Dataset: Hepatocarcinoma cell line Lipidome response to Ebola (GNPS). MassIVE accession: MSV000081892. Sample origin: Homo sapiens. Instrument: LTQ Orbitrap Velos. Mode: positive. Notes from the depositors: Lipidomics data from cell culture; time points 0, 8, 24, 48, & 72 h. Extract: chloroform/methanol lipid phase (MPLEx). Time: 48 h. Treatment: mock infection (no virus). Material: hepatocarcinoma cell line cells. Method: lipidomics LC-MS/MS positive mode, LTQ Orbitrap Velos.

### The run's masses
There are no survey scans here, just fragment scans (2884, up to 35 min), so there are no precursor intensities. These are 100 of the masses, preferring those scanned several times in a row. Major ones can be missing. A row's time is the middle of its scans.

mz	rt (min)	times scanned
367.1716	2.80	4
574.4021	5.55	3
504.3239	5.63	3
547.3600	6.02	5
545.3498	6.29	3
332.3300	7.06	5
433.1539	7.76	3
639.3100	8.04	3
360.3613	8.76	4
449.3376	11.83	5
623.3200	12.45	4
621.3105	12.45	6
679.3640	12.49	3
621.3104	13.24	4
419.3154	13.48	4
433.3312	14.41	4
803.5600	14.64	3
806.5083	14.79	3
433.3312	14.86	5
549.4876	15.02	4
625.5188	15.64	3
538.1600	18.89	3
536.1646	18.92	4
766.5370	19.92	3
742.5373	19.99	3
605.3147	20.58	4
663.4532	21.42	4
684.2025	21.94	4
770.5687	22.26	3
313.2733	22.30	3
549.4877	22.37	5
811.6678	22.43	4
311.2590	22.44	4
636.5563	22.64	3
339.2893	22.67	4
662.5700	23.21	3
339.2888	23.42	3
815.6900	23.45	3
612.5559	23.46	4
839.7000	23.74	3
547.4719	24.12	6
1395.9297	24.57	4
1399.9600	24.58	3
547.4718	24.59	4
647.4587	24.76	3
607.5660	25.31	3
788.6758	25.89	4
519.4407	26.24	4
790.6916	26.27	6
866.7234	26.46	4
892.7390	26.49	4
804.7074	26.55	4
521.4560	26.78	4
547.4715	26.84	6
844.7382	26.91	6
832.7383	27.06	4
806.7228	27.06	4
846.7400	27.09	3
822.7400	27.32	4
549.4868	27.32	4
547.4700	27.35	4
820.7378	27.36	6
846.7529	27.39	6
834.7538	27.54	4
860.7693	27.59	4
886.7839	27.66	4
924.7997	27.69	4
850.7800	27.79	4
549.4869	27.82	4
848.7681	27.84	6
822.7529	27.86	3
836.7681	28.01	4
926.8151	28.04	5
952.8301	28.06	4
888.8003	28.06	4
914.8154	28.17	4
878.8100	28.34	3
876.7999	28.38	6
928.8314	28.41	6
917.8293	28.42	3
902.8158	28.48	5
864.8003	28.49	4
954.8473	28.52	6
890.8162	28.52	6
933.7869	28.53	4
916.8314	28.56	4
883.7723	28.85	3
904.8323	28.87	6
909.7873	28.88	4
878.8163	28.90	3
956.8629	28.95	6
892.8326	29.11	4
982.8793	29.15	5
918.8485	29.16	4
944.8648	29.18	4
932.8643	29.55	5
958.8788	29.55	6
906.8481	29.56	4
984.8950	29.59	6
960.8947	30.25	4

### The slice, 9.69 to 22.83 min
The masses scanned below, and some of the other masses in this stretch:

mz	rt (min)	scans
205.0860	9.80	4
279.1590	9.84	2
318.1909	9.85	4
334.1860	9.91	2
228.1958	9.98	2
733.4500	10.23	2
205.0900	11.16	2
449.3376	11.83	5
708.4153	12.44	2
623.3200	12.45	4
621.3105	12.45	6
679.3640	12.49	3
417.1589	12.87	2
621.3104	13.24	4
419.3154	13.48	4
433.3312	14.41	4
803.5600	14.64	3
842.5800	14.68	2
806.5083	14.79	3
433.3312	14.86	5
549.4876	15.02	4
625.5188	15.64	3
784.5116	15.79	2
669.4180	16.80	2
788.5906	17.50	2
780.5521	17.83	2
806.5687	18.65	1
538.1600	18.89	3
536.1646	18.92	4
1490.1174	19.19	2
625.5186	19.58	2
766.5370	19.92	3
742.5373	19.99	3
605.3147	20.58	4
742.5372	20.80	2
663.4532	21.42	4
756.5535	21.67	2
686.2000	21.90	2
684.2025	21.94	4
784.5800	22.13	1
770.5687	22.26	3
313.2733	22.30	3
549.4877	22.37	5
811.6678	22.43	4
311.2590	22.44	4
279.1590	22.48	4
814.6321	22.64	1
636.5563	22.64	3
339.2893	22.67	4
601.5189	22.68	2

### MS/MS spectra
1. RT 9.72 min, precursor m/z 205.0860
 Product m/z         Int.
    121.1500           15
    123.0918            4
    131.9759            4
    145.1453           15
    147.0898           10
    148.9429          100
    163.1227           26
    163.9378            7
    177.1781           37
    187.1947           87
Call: Best ion formula, uncertain: C12H13O3+. This scan alone may not settle the call. Much of the strong signal is not assigned to this ion.

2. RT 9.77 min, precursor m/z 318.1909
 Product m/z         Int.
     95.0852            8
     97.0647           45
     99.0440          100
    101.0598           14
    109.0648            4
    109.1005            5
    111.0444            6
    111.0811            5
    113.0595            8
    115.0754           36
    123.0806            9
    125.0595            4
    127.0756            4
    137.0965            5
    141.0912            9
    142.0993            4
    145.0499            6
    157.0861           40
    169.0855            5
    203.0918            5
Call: C15H28NO6+; most likely C15H24O6 as [M+NH4]+. No structure assigned.
Possible structures for C15H24O6 [M+NH4]+ (probability): CC=COC1C(C2COC(C)(C)O2)OC2OC(C)(C)OC21 (0.11); not listed (0.89)
Peaks: 95.0852 C7H11+; 97.0647 C6H9O+; 99.0440 C5H7O2+; 101.0598 C5H9O2+; 109.0648 C7H9O+; 109.1005 C8H13+; 111.0444 C6H7O2+; 111.0811 C7H11O+; 113.0595 C6H9O2+; 115.0754 C6H11O2+; 123.0806 C8H11O+; 125.0595 C7H9O2+; 127.0756 C7H11O2+; 137.0965 C9H13O+; 141.0912 C8H13O2+; 145.0499 C6H9O4+; 157.0861 C8H13O3+; 169.0855 C9H13O3+; 203.0918 C9H15O5+

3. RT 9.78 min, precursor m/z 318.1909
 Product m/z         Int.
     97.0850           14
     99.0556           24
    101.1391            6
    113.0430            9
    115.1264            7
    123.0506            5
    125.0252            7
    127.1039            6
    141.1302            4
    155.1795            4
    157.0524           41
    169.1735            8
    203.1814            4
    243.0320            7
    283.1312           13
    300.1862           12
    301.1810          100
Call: Composition C15H28NO6+; not identified further. This scan alone may not settle the call. Much of the strong signal is not assigned to this ion.

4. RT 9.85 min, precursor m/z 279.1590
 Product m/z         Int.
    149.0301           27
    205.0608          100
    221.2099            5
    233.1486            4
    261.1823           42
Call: Composition C16H23O4+; not identified further. This scan alone may not settle the call. Much of the strong signal is not assigned to this ion.

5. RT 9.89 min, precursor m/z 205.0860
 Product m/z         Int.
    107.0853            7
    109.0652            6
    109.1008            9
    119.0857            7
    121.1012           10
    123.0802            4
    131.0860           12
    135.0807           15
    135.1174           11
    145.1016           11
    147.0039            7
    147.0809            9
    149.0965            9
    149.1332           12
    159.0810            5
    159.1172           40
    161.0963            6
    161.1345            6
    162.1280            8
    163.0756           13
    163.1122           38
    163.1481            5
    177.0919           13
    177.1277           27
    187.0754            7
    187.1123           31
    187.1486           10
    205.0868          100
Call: Best ion formula, uncertain: C12H13O3+. This scan alone may not settle the call.

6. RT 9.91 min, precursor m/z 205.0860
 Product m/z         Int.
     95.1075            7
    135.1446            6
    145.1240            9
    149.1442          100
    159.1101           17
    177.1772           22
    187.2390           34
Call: Best ion formula, uncertain: C12H13O3+. This scan alone may not settle the call. Much of the strong signal is not assigned to this ion.

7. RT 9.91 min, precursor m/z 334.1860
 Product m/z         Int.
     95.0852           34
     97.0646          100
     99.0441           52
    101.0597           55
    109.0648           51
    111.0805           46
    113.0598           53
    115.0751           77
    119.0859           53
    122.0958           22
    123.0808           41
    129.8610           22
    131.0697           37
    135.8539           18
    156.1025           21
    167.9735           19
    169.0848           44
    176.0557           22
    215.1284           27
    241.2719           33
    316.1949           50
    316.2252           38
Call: Best ion formula, uncertain: C15H28NO7+. This scan alone may not settle the call.
Peaks: 95.0852 C7H11+; 97.0646 C6H9O+; 99.0441 C5H7O2+; 101.0597 C5H9O2+; 109.0648 C7H9O+; 111.0805 C7H11O+; 113.0598 C6H9O2+; 115.0751 C6H11O2+; 119.0859 C9H11+; 123.0808 C8H11O+; 131.0697 C6H11O3+; 156.1025 C8H14NO2+; 176.0557 C6H10NO5+; 215.1284 C11H19O4+

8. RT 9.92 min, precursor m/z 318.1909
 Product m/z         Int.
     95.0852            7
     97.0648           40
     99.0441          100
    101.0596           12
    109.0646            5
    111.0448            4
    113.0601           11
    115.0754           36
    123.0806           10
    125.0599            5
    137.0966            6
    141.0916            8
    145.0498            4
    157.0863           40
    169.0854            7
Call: C15H28NO6+; most likely C15H24O6 as [M+NH4]+. No structure assigned.
Possible structures for C15H24O6 [M+NH4]+ (probability): CC=COC1C(C2COC(C)(C)O2)OC2OC(C)(C)OC21 (0.11); not listed (0.89)
Peaks: 95.0852 C7H11+; 97.0648 C6H9O+; 99.0441 C5H7O2+; 101.0596 C5H9O2+; 109.0646 C7H9O+; 111.0448 C6H7O2+; 113.0601 C6H9O2+; 115.0754 C6H11O2+; 123.0806 C8H11O+; 125.0599 C7H9O2+; 137.0966 C9H13O+; 141.0916 C8H13O2+; 145.0498 C6H9O4+; 157.0863 C8H13O3+; 169.0854 C9H13O3+

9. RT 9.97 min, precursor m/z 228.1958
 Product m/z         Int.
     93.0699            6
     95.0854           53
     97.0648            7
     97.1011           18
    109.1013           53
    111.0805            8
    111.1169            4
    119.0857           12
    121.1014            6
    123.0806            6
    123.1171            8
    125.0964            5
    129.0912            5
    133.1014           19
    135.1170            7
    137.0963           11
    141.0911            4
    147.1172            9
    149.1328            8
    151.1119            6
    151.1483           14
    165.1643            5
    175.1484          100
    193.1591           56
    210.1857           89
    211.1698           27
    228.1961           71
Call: Composition C13H26NO2+; not identified further. Class: Fatty Acyls.
Peaks: 93.0699 C7H9+; 95.0854 C7H11+; 97.0648 C6H9O+; 97.1011 C7H13+; 109.1013 C8H13+; 111.0805 C7H11O+; 111.1169 C8H15+; 119.0857 C9H11+; 121.1014 C9H13+; 123.0806 C8H11O+; 123.1171 C9H15+; 125.0964 C8H13O+; 129.0912 C7H13O2+ (C6H13N lost); 133.1014 C10H13+; 135.1170 C10H15+; 141.0911 C8H13O2+ (C5H13N lost); 147.1172 C11H15+; 149.1328 C11H17+; 151.1119 C10H15O+; 151.1483 C11H19+ (C2H7NO2 lost); 165.1643 C12H21+ (CH5NO2 lost); 175.1484 C13H19+ (2 H2O + NH3 lost); 193.1591 C13H21O+ (H2O + NH3 lost); 210.1857 C13H24NO+ (H2O lost); 211.1698 C13H23O2+ (NH3 lost); 228.1961 precursor

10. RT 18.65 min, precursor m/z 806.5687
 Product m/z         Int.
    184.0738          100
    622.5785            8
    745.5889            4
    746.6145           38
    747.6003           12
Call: PC 38:6, C46H80NO8P, [M+H]+; phosphatidylcholine by its class-specific fragments. Only the total of carbons and double bonds is known.
Peaks: 184.0738 C5H15NO4P+; 622.5785 C39H76NO4+

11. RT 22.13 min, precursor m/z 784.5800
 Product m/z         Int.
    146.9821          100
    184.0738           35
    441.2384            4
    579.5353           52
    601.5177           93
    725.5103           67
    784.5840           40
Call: Best ion formula, uncertain: C42H84NNaO8P+. Class: Glycerophospholipids.
Peaks: 146.9821 C2H5NaO4P+; 441.2384 C21H39NaO6P+; 725.5103 C39H75NaO8P+ (C3H9N lost); 784.5840 precursor

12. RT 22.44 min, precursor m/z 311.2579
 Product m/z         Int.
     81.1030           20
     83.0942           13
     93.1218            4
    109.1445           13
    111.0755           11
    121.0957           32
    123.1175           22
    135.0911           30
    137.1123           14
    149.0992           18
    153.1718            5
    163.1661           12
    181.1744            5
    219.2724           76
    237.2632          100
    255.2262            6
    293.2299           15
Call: Best ion formula, uncertain: C19H35O3+. Much of the strong signal is not assigned to this ion.

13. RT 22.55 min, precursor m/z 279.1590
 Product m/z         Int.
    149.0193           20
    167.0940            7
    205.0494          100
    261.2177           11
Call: Composition C16H23O4+; not identified further. This scan alone may not settle the call. Much of the strong signal is not assigned to this ion.

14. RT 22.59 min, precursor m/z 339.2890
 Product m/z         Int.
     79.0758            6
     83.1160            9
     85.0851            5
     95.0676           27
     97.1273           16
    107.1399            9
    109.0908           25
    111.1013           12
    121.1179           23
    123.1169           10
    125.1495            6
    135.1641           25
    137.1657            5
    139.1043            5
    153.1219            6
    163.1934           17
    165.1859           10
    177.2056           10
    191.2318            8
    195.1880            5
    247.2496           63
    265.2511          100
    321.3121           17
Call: Best ion formula, uncertain: C21H39O3+. This scan alone may not settle the call. Much of the strong signal is not assigned to this ion.

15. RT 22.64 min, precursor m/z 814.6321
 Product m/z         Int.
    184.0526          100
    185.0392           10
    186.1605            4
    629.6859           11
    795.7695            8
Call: Probably PC 38:2, C46H88NO8P, as [M+H]+. This scan alone may not settle the call.

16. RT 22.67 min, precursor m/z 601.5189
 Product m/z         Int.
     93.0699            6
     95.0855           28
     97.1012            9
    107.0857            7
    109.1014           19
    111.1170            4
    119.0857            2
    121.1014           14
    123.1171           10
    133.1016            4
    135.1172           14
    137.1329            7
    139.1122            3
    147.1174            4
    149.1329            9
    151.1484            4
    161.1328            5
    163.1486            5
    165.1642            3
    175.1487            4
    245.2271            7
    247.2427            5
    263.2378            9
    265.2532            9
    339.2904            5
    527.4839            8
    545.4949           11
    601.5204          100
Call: Best ion formula, uncertain: C39H69O4+.
Peaks: 93.0699 C7H9+; 95.0855 C7H11+; 97.1012 C7H13+; 107.0857 C8H11+; 109.1014 C8H13+; 111.1170 C8H15+; 119.0857 C9H11+; 121.1014 C9H13+; 123.1171 C9H15+; 133.1016 C10H13+; 135.1172 C10H15+; 137.1329 C10H17+; 139.1122 C9H15O+; 147.1174 C11H15+; 149.1329 C11H17+; 151.1484 C11H19+; 161.1328 C12H17+; 163.1486 C12H19+; 165.1642 C12H21+; 175.1487 C13H19+; 245.2271 C18H29+; 247.2427 C18H31+; 263.2378 C18H31O+; 265.2532 C18H33O+; 339.2904 C21H39O3+; 527.4839 C36H63O2+ (C3H6O2 lost); 545.4949 C36H65O3+ (C3H4O lost); 601.5204 precursor

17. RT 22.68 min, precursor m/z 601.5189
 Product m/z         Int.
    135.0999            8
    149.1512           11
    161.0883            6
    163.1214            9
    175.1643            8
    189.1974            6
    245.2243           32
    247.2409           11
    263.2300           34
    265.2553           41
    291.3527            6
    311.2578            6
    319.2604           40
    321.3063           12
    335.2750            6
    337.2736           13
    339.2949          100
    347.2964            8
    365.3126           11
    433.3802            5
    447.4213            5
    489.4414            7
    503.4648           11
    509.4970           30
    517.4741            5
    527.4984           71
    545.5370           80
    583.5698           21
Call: Best ion formula, uncertain: C39H69O4+. Much of the strong signal is not assigned to this ion.

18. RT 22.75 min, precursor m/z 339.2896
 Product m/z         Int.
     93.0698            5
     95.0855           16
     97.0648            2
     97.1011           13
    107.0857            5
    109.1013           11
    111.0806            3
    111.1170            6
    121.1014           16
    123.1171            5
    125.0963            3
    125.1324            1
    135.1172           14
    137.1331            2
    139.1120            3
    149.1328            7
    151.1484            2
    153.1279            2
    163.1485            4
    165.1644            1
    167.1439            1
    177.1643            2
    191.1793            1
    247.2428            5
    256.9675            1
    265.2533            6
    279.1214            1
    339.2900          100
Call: C21H39O3+; most likely C21H40O4 as [M+H-H2O]+. No structure assigned.
Peaks: 93.0698 C7H9+; 95.0855 C7H11+; 97.0648 C6H9O+; 97.1011 C7H13+; 107.0857 C8H11+; 109.1013 C8H13+; 111.0806 C7H11O+; 111.1170 C8H15+; 121.1014 C9H13+; 123.1171 C9H15+; 125.0963 C8H13O+; 125.1324 C9H17+; 135.1172 C10H15+; 137.1331 C10H17+; 139.1120 C9H15O+; 149.1328 C11H17+; 151.1484 C11H19+; 153.1279 C10H17O+; 163.1485 C12H19+; 165.1644 C12H21+; 167.1439 C11H19O+; 177.1643 C13H21+; 191.1793 C14H23+; 247.2428 C18H31+ (C3H8O3 lost); 265.2533 C18H33O+ (C3H6O2 lost); 339.2900 precursor

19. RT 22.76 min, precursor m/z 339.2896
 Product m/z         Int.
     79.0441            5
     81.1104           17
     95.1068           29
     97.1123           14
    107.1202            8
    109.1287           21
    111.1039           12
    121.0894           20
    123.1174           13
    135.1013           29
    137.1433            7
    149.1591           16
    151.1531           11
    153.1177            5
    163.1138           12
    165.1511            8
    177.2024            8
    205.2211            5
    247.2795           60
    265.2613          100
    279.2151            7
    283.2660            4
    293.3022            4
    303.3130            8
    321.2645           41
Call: Composition C21H39O3+; not identified further. This scan alone may not settle the call. Much of the strong signal is not assigned to this ion.

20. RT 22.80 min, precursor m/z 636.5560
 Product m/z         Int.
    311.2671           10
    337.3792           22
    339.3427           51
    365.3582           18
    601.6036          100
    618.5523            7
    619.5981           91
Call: Likely inorganic or metal-containing ion.

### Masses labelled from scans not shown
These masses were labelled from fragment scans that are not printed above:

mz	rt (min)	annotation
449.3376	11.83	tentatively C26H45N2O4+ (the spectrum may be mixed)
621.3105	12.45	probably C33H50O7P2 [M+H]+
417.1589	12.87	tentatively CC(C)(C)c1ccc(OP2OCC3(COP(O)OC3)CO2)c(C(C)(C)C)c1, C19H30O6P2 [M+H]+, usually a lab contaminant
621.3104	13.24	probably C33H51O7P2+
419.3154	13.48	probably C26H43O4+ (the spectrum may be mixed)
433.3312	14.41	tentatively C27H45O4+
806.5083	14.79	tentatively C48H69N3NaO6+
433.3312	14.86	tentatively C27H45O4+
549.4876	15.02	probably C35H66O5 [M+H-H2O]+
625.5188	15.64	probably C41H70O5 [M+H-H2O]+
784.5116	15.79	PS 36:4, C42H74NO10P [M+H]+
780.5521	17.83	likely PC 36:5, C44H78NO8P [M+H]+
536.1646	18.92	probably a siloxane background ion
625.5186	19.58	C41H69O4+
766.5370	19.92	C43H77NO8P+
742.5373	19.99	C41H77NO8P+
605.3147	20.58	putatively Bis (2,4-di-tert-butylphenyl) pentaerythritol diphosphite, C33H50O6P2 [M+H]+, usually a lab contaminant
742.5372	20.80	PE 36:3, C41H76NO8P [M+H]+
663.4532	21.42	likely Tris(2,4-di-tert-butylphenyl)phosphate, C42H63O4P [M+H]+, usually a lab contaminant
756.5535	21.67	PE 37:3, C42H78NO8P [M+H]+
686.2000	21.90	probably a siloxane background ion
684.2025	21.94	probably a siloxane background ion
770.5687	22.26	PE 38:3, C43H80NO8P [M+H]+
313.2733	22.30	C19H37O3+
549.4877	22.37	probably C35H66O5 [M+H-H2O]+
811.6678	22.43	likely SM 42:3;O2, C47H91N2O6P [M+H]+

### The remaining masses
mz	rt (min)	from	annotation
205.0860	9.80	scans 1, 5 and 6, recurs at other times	tentatively C12H13O3+ (the spectrum may be mixed) (perhaps background, or a peak's tail)
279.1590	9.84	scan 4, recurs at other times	probably C16H23O4+ (the spectrum may be mixed) (perhaps background, or a peak's tail)
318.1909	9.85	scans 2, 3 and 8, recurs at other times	probably C15H24O6 [M+NH4]+ (perhaps background, or a peak's tail)
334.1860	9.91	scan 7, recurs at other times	tentatively C15H28NO7+ (perhaps background, or a peak's tail)
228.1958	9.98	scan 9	C13H26NO2+
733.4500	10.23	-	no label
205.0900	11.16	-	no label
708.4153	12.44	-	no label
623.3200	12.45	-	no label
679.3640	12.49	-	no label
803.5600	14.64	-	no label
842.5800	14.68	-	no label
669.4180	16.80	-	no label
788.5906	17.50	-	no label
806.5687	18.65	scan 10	PC 38:6, C46H80NO8P [M+H]+
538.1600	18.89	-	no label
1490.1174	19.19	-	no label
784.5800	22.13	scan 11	tentatively C42H84NNaO8P+
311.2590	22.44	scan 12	tentatively C19H35O3+ (the spectrum may be mixed)
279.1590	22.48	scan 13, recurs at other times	probably C16H23O4+ (the spectrum may be mixed) (perhaps background, or a peak's tail)
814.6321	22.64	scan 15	likely PC 38:2, C46H88NO8P [M+H]+
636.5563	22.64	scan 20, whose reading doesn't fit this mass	no label
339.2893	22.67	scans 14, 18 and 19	probably C21H40O4 [M+H-H2O]+
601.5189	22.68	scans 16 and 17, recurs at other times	tentatively C39H69O4+ (perhaps background, or a peak's tail)